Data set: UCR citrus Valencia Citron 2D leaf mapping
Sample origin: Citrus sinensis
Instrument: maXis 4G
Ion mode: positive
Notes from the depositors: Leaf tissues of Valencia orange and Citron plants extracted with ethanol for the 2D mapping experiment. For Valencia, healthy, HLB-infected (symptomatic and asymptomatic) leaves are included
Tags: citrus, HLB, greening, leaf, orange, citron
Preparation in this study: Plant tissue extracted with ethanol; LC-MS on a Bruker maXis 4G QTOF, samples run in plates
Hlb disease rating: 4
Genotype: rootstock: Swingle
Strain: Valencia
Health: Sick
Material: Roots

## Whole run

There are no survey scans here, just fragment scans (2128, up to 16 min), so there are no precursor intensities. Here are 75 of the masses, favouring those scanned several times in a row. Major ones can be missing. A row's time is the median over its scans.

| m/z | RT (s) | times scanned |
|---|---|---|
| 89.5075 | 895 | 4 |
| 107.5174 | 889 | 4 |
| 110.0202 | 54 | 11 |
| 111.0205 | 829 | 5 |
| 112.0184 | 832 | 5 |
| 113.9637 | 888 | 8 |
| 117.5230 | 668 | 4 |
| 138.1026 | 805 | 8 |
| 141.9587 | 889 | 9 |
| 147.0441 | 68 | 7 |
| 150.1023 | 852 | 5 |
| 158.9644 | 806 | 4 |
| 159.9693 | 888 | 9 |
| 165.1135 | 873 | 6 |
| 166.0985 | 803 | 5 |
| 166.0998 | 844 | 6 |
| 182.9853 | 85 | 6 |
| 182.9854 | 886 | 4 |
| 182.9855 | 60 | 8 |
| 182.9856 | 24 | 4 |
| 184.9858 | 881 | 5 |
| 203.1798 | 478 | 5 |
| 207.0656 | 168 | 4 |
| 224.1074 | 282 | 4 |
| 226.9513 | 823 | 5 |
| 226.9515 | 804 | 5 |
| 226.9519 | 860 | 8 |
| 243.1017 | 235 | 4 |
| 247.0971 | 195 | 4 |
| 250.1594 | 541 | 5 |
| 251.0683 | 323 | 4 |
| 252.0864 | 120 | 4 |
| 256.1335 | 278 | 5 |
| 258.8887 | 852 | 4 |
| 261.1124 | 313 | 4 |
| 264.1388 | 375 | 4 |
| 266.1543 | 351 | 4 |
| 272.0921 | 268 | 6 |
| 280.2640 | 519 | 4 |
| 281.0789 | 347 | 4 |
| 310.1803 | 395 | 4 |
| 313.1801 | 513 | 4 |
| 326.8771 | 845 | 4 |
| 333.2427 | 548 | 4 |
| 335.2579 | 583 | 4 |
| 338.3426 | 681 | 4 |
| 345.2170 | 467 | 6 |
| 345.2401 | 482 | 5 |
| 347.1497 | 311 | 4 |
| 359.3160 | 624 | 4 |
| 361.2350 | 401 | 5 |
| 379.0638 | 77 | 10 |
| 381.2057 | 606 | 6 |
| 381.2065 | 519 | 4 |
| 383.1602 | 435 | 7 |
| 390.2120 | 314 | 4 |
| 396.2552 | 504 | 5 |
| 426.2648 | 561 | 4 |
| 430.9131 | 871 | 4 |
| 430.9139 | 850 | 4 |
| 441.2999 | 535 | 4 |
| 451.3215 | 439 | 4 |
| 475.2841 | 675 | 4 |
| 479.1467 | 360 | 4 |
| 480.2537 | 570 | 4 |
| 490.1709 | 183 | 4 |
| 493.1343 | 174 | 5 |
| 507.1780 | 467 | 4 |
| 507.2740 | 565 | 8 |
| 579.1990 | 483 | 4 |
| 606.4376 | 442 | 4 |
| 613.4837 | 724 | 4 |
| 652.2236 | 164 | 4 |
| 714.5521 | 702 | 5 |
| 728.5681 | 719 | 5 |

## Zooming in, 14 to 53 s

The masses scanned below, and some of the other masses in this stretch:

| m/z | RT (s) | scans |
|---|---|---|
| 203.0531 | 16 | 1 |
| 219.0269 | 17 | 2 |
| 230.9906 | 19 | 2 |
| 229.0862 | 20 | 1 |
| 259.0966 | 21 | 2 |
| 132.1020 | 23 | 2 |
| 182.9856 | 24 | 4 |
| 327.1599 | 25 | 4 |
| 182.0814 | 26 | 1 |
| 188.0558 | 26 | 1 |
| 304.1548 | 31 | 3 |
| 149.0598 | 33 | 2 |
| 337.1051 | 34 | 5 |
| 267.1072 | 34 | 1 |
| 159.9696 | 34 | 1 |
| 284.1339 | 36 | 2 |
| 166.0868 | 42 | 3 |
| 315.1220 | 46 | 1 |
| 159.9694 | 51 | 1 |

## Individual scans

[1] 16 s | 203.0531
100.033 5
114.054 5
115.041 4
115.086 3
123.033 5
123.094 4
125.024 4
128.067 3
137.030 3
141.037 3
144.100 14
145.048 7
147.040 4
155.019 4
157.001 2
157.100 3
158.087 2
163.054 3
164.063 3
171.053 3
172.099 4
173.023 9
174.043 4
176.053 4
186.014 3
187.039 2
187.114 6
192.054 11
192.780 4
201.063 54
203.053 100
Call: Tentative composition C6H12NaO6+. Possibly formed in the source.

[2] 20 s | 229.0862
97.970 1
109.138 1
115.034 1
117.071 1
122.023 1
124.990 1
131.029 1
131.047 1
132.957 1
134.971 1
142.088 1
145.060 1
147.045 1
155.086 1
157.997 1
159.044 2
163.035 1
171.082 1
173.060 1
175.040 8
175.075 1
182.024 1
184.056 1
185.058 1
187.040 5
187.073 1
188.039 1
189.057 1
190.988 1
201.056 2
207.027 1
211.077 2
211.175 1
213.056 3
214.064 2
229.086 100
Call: The ion is C14H13O3+. Likely class: Coumarins and derivatives. A better scan would help confirm this.
Assigned peaks: 117.071 = C9H9+; 147.045 = C9H7O2+; 155.086 = C12H11+; 159.044 = C10H7O2+; 173.060 = C11H9O2+; 175.040 = C10H7O3+; 175.075 = C11H11O2+; 187.040 = C11H7O3+; 229.086 = C14H13O3+ precursor
Candidates, with the chance of each: Marmesin, CC(C)(O)C1Cc2cc3ccc(=O)oc3cc2O1 as [M+H-H2O]+: 23%; angenomalin, C=C(C)C1Cc2c(ccc3ccc(=O)oc23)O1 as [M+H]+: 17%; 2-prop-1-en-2-yl-2,3-dihydrofuro[2,3-g]chromen-6-one, C=C(C)C1Cc2cc3oc(=O)ccc3cc2O1 as [M+H]+: 16%; something else: 44%

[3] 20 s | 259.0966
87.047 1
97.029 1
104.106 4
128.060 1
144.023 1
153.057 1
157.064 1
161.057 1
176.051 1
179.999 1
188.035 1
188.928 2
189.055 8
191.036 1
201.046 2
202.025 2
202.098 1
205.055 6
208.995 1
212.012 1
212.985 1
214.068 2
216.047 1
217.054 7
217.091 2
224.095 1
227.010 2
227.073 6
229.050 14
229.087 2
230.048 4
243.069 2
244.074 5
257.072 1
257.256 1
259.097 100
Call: The ion is C15H15O4+.

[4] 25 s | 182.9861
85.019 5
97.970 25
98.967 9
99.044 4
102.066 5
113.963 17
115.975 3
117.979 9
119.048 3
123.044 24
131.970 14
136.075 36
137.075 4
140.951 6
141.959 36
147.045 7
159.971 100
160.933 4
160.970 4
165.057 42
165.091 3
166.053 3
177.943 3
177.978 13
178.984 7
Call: Reads as inorganic or metal-containing ion.

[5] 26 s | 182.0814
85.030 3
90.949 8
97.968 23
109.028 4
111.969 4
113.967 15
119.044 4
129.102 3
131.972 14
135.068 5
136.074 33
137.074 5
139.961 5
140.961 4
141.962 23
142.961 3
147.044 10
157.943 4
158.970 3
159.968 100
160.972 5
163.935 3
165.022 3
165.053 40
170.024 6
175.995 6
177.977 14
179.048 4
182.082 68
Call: The ion is C9H12NO3+. A better scan would help confirm this. Some main peaks are unassigned, so the spectrum may be mixed.

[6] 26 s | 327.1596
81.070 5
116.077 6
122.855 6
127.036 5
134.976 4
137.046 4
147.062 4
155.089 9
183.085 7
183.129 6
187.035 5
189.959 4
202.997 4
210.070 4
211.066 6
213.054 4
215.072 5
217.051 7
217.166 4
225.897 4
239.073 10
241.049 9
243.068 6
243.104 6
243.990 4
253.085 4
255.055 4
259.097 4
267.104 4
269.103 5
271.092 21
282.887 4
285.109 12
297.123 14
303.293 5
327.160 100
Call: Tentative composition C20H23O4+.

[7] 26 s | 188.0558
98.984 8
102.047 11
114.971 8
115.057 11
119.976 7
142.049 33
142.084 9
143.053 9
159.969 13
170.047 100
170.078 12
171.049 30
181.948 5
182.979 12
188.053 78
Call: Tentative composition C5H11NNaO5+.

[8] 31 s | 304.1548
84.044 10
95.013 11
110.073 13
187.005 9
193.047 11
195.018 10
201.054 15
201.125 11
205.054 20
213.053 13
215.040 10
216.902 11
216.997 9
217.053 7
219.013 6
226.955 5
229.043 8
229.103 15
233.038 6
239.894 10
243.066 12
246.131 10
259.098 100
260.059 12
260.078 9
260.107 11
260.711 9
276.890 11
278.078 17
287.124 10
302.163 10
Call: Tentative composition C17H22NO4+.

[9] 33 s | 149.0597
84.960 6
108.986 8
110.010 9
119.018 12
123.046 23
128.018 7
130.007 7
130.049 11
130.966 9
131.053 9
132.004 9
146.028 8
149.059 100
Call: Ion C9H9O2+, likely [M+H]+ of C9H8O2; structure open.

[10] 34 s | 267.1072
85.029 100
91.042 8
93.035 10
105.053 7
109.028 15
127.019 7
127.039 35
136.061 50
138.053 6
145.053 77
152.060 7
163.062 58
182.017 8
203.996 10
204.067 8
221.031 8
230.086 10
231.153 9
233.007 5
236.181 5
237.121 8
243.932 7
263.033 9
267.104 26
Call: Tentative composition C10H19O8+. A better scan would help confirm this.

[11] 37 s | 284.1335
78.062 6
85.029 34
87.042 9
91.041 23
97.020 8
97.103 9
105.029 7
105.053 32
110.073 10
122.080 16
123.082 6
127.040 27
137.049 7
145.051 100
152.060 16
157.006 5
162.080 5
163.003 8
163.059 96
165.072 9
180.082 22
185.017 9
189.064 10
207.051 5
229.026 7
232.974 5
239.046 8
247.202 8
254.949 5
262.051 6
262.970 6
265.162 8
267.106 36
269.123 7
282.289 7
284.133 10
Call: Tentative composition C10H22NO8+. Another ion of the same compound would help confirm this.

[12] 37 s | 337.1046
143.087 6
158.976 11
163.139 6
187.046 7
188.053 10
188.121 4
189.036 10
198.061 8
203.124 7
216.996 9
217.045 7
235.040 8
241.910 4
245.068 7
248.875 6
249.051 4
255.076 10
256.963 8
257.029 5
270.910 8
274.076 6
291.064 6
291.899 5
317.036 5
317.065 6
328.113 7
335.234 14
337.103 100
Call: Tentative composition C16H21N2O2S2+. A better scan would help confirm this.

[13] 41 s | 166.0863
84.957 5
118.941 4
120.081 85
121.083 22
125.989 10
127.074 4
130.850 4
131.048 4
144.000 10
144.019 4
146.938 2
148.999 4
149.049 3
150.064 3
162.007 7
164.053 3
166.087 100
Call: Likely Phenylalanine, NC(Cc1ccccc1)C(=O)O (C9H11NO2, [M+H]+). Likely class: Carboxylic acids and derivatives. A better scan would help confirm this.
Assigned peaks: 120.081 = C8H10N+ phenylalanine immonium; 131.048 = C9H7O+; 166.087 = C9H12NO2+ precursor
Candidates for C9H11NO2 [M+H]+, with the chance of each: Phenylalanine, NC(Cc1ccccc1)C(=O)O: 85%; something else: 15%

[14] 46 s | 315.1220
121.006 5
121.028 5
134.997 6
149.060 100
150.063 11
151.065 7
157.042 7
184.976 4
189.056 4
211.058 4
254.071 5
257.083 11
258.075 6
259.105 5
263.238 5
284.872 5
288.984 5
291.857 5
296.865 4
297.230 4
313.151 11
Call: Tentative composition C18H19O5+. A better scan would help confirm this.
Assigned peaks: 121.028 = C7H5O2+; 149.060 = C9H9O2+; 189.056 = C11H9O3+
Candidates for C18H18O5 [M+H]+, with the chance of each: Diethylene glycol dibenzoate, O=C(OCCOCCOC(=O)c1ccccc1)c1ccccc1: 15%; something else: 85%

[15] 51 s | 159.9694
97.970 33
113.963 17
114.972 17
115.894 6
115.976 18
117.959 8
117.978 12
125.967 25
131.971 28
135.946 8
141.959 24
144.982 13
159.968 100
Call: Reads as inorganic or metal-containing ion.

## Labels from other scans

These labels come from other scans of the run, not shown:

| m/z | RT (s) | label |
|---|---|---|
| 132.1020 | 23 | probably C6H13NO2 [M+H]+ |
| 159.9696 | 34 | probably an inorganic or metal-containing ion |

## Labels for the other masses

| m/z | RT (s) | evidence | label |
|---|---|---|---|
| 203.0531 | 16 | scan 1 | tentatively C6H12NaO6+ |
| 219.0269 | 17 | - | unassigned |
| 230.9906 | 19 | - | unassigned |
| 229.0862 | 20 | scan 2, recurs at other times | probably C14H13O3+ (perhaps background, or a peak's tail) |
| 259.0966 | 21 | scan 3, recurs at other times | probably C15H15O4+ (perhaps background, or a peak's tail) |
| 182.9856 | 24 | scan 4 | probably an inorganic or metal-containing ion |
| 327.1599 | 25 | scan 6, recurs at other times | tentatively C20H23O4+ (perhaps background, or a peak's tail) |
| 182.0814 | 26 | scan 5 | probably C9H12NO3+ (the spectrum may be mixed) |
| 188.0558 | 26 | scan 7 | tentatively C5H11NNaO5+ |
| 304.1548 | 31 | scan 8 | tentatively C17H22NO4+ |
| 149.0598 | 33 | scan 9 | probably C9H8O2 [M+H]+ |
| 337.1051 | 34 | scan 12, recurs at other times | tentatively C16H21N2O2S2+ (perhaps background, or a peak's tail) |
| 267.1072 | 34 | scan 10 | tentatively C10H19O8+ |
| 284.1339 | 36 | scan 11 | tentatively C10H22NO8+ |
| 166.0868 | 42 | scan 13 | likely Phenylalanine, C9H11NO2 [M+H]+ |
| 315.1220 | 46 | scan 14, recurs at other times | tentatively C18H19O5+ (perhaps background, or a peak's tail) |
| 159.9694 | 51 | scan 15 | probably an inorganic or metal-containing ion |